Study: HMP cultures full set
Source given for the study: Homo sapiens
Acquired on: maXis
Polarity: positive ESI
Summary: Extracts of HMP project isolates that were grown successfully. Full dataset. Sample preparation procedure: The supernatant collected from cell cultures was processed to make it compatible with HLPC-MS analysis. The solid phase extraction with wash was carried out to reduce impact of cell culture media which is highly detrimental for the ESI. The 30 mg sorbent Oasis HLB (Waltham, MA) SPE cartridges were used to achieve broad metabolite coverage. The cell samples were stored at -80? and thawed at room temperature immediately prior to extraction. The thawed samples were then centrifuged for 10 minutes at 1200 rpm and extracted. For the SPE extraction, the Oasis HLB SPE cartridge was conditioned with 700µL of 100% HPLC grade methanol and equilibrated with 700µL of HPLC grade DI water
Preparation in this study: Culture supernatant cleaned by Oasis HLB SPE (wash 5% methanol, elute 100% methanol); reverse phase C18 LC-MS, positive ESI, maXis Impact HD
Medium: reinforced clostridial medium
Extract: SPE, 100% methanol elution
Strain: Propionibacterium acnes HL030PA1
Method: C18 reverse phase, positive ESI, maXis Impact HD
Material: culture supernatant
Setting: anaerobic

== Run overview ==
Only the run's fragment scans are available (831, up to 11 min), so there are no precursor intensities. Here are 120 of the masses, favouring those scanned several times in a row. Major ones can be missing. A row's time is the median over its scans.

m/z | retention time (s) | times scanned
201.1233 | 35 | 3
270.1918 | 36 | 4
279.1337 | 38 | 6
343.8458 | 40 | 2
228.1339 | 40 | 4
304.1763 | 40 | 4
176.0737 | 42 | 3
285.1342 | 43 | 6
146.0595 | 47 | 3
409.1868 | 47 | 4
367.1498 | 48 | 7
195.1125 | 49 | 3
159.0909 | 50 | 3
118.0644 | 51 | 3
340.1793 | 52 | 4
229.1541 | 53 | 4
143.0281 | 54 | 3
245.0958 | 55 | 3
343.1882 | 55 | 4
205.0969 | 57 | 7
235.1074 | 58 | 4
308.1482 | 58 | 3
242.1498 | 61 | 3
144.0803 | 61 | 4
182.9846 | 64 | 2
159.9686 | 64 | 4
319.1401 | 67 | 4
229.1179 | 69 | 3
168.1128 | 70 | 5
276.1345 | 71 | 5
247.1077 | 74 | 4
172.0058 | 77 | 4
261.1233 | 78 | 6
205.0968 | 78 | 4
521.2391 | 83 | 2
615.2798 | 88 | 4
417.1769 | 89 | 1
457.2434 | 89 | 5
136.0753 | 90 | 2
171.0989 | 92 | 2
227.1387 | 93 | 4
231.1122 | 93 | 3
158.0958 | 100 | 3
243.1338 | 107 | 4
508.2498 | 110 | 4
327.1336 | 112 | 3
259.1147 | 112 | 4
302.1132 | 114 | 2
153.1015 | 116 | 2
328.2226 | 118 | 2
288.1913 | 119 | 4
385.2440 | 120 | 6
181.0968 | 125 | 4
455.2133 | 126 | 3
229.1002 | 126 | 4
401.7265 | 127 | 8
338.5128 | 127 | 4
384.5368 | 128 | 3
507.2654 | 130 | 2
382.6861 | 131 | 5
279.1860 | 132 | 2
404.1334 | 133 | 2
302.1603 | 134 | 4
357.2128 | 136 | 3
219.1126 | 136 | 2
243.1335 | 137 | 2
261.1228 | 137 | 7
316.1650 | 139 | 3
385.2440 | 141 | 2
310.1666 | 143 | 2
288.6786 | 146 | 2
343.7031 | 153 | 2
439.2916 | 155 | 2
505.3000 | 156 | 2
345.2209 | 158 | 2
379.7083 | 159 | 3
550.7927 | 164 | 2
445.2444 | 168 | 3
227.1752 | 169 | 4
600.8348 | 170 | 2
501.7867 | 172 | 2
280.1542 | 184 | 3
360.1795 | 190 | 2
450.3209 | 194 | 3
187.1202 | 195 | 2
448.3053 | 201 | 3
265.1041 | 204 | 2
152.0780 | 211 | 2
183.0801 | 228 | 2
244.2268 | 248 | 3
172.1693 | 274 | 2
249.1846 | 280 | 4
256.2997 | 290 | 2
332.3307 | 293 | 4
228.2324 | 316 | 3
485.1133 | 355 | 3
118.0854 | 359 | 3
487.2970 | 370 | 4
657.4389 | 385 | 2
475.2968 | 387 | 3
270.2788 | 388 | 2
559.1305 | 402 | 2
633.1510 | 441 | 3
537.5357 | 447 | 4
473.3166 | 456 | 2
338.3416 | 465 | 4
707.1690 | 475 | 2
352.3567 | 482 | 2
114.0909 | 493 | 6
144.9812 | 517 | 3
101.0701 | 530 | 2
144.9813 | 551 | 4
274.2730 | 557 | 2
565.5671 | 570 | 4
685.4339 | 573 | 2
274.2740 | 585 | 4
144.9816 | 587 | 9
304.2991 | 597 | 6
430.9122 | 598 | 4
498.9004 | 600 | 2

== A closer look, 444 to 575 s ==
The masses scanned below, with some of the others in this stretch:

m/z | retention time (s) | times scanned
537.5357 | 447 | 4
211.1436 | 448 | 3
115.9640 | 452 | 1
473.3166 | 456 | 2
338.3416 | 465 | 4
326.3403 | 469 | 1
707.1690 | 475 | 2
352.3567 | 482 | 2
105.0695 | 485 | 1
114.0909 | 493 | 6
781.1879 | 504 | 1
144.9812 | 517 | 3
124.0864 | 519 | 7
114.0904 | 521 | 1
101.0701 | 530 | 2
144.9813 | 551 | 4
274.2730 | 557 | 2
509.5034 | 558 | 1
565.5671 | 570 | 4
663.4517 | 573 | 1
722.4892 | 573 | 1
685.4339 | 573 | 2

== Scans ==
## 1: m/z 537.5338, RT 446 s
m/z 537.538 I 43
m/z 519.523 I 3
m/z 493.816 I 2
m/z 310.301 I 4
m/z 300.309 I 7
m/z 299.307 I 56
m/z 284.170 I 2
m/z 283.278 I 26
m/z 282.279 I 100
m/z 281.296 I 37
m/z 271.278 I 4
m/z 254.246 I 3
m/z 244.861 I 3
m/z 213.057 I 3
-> [M+H]+ of C34H68N2O2; a weak lead is N-[2-(hexadecanoylamino)ethyl]hexadecanamide, CCCCCCCCCCCCCCCC(=O)NCCNC(=O)CCCCCCCCCCCCCCC or something close to it. Estimated probability 0.66.
Annotated peaks:
- m/z 281.296 C18H37N2+
- m/z 282.279 C18H36NO+
- m/z 299.307 C18H39N2O+
- m/z 537.538 precursor

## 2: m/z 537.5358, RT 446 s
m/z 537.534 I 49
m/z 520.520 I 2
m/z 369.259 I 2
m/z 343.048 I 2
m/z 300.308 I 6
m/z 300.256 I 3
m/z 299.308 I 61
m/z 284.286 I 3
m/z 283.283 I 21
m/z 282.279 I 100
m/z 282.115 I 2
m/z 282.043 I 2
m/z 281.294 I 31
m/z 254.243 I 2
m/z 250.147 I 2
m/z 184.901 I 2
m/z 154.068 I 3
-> [M+H]+ of C34H68N2O2; a weak lead is N-[2-(hexadecanoylamino)ethyl]hexadecanamide, CCCCCCCCCCCCCCCC(=O)NCCNC(=O)CCCCCCCCCCCCCCC or something close to it. This scan alone may not settle the call. Estimated probability 0.63.
Annotated peaks:
- m/z 281.294 C18H37N2+
- m/z 282.279 C18H36NO+
- m/z 537.534 precursor

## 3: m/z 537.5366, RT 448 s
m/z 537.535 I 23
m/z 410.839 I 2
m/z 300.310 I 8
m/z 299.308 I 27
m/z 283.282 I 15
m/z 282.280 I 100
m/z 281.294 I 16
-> [M+H]+ of C34H68N2O2; a weak lead is N-[2-(hexadecanoylamino)ethyl]hexadecanamide, CCCCCCCCCCCCCCCC(=O)NCCNC(=O)CCCCCCCCCCCCCCC or something close to it. This scan alone may not settle the call. Estimated probability 0.63.
Annotated peaks:
- m/z 281.294 C18H37N2+
- m/z 282.280 C18H36NO+
- m/z 537.535 precursor

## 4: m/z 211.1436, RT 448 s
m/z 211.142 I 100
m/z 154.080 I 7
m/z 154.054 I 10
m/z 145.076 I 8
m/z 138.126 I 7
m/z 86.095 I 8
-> Ion C11H19N2O2+, likely [M+H]+ of C11H18N2O2; structure open.

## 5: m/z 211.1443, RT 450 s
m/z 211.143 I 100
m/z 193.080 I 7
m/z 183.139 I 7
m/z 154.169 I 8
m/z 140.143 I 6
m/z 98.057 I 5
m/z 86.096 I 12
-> Ion C11H19N2O2+, likely [M+H]+ of C11H18N2O2; structure open.

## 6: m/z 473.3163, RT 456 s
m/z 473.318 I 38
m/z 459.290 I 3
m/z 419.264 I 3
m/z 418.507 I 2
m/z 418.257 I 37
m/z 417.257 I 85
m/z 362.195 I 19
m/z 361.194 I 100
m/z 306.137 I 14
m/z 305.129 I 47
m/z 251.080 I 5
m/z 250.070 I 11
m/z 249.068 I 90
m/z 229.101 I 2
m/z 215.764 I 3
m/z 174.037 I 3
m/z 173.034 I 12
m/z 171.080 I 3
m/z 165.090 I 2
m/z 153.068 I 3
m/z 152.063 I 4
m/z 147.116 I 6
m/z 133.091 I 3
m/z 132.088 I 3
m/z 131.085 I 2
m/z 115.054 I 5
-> Ion C29H46O3P+, likely [M+H]+ of C29H45O3P; structure open. Estimated probability 0.92. Likely class: Benzene and substituted derivatives.
Annotated peaks:
- m/z 115.054 C9H7+
- m/z 147.116 C11H15+
- m/z 173.034 C7H10O3P+
- m/z 305.129 C17H22O3P+
- m/z 306.137 C17H23O3P+•
- m/z 361.194 C21H30O3P+
- m/z 417.257 C25H38O3P+ (C4H8 lost)
- m/z 473.318 precursor
Chance of each structure for C29H45O3P [M+H]+:
- CC(C)(C)c1ccc(OP(C)(=O)Oc2ccc(C(C)(C)C)cc2C(C)(C)C)c(C(C)(C)C)c1: 0.25
- bis(2,4-ditert-butylphenyl) methyl phosphite, COP(Oc1ccc(C(C)(C)C)cc1C(C)(C)C)Oc1ccc(C(C)(C)C)cc1C(C)(C)C: 0.14
- Cc1cc(C(C)(C)C)c(OP(O)Oc2ccc(C(C)(C)C)cc2C(C)(C)C)c(C(C)(C)C)c1: 0.11
- other: 0.50

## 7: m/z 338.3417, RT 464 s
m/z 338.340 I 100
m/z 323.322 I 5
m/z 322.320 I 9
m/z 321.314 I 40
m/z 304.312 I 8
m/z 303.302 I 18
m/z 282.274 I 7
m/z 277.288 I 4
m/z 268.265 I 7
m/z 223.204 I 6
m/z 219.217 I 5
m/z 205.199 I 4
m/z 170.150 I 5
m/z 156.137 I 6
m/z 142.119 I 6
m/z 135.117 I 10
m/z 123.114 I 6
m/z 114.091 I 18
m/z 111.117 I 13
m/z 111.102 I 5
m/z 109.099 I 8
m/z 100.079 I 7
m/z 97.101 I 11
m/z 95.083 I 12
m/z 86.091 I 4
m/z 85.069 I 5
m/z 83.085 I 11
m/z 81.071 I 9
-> Tentatively the lipid FA 22:1 amide (C22H43NO, [M+H]+). Estimated probability 0.61.
Annotated peaks:
- m/z 83.085 C6H11+
- m/z 97.101 C7H13+
- m/z 111.117 C8H15+
- m/z 114.091 C6H12NO+
- m/z 135.117 C10H15+
- m/z 156.137 C9H18NO+
- m/z 223.204 C15H27O+
- m/z 277.288 C20H37+ (C2H7NO lost)
- m/z 303.302 C22H39+ (H2O + NH3 lost)
- m/z 321.314 C22H41O+ (NH3 lost)
- m/z 338.340 precursor

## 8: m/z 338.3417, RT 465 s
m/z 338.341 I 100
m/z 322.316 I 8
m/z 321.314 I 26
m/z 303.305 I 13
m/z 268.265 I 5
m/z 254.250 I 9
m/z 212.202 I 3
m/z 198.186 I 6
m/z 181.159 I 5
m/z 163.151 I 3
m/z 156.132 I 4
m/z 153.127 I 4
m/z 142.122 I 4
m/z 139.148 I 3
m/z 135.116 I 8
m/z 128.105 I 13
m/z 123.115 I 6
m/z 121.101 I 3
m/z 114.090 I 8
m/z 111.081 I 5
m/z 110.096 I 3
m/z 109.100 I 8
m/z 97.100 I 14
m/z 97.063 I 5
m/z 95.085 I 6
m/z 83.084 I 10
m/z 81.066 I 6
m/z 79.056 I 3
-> Tentatively the lipid FA 22:1 amide (C22H43NO, [M+H]+). Estimated probability 0.55.
Annotated peaks:
- m/z 83.084 C6H11+
- m/z 95.085 C7H11+
- m/z 97.100 C7H13+
- m/z 109.100 C8H13+
- m/z 110.096 C7H12N+
- m/z 111.081 C7H11O+
- m/z 114.090 C6H12NO+
- m/z 121.101 C9H13+
- m/z 128.105 C7H14NO+
- m/z 135.116 C10H15+
- m/z 139.148 C10H19+
- m/z 142.122 C8H16NO+
- m/z 153.127 C10H17O+
- m/z 181.159 C12H21O+
- m/z 198.186 C12H24NO+
- m/z 268.265 C17H34NO+ (C5H10 lost)
- m/z 303.305 C22H39+ (H2O + NH3 lost)
- m/z 321.314 C22H41O+ (NH3 lost)
- m/z 338.341 precursor

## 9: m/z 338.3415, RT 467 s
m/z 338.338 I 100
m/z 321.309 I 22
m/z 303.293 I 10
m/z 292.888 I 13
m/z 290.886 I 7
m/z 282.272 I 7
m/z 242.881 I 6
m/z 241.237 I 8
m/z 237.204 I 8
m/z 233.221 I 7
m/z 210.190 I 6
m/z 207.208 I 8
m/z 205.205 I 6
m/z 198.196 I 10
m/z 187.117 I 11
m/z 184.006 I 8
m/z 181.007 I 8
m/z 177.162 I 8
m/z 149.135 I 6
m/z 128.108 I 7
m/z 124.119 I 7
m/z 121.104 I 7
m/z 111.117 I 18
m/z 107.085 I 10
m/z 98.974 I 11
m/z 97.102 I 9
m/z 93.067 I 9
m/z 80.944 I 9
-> Tentative composition C22H44NO+.

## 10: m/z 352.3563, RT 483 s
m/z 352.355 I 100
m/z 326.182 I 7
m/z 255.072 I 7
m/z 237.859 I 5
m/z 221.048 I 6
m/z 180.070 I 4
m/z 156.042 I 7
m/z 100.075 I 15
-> Tentative composition C23H46NO+. This scan alone may not settle the call.

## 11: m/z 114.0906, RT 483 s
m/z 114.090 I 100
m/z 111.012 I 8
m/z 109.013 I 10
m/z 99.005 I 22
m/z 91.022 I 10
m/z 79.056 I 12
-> Tentative composition C6H12NO+. This scan alone may not settle the call.

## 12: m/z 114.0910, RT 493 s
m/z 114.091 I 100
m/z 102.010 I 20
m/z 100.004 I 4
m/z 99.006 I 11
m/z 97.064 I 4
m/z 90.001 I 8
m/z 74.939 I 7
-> Tentative composition C6H12NO+. This scan alone may not settle the call.

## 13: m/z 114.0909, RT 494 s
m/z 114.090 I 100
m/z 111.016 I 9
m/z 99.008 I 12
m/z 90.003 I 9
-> Tentative composition C6H12NO+.

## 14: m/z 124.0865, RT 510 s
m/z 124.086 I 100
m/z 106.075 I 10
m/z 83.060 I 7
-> Ion formula C6H10N3+; adduct and structure open. This scan alone may not settle the call.

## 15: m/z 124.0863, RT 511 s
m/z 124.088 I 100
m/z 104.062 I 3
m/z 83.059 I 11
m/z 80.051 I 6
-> Tentative composition C6H10N3+. Estimated probability 0.89.
Annotated peaks:
- m/z 83.059 C4H7N2+ (C2H3N lost)
- m/z 124.088 precursor

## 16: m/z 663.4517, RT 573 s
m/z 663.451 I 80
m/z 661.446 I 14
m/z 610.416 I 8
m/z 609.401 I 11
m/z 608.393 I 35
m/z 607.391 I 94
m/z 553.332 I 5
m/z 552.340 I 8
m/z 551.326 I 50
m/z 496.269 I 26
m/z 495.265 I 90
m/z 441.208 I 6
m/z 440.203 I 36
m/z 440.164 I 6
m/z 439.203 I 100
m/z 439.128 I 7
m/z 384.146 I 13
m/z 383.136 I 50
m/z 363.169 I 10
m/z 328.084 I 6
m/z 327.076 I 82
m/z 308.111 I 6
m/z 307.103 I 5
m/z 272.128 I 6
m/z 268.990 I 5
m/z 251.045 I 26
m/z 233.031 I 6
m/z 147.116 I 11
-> Level 3: C42H63O4P | [M+H]+ | Tris(2,4-di-tert-butylphenyl)phosphate or isomer | CC(C)(C)c1ccc(OP(=O)(Oc2ccc(C(C)(C)C)cc2C(C)(C)C)Oc2ccc(C(C)(C)C)cc2C(C)(C)C)c(C(C)(C)C)c1.
Annotated peaks:
- m/z 327.076 C18H16O4P+
- m/z 384.146 C22H25O4P+•
- m/z 439.203 C26H32O4P+
- m/z 495.265 C30H40O4P+
- m/z 551.326 C34H48O4P+
- m/z 607.391 C38H56O4P+ (C4H8 lost)
- m/z 609.401 C38H58O4P+ (C4H6 lost)

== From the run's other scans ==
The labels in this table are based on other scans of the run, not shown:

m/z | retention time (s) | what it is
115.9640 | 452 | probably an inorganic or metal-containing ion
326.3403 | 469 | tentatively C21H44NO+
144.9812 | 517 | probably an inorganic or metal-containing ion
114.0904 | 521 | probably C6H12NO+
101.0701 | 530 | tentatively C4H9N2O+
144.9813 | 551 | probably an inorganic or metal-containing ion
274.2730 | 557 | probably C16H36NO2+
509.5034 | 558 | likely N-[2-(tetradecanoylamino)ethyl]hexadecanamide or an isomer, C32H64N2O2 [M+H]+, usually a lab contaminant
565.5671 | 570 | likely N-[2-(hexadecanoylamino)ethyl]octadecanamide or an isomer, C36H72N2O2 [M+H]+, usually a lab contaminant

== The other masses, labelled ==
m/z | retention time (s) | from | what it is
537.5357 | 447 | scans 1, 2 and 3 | tentatively N-[2-(hexadecanoylamino)ethyl]hexadecanamide or an isomer, C34H68N2O2 [M+H]+, usually a lab contaminant
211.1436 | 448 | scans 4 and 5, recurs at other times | probably C11H18N2O2 [M+H]+ (perhaps background, or a peak's tail)
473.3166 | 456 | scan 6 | probably C29H45O3P [M+H]+
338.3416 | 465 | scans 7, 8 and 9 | tentatively FA 22:1 amide, C22H43NO [M+H]+, usually a lab contaminant
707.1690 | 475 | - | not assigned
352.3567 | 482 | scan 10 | tentatively C23H46NO+
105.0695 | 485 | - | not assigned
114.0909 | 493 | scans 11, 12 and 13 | tentatively C6H12NO+
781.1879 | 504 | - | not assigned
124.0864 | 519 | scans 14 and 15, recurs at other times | probably C6H10N3+ (perhaps background, or a peak's tail)
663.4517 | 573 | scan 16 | tentatively Tris(2,4-di-tert-butylphenyl)phosphate or an isomer, C42H63O4P [M+H]+, usually a lab contaminant
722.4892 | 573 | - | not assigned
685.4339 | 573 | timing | probably [M+Na]+ of the molecule that gives 663.4517 (tentatively Tris(2,4-di-tert-butylphenyl)phosphate or an isomer), usually a lab contaminant

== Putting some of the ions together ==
- At 573 s, 2 masses probably come from one molecule, tentatively Tris(2,4-di-tert-butylphenyl)phosphate or an isomer (C42H63O4P), usually a lab contaminant: 663.4517 [M+H]+ and 685.4339 [M+Na]+.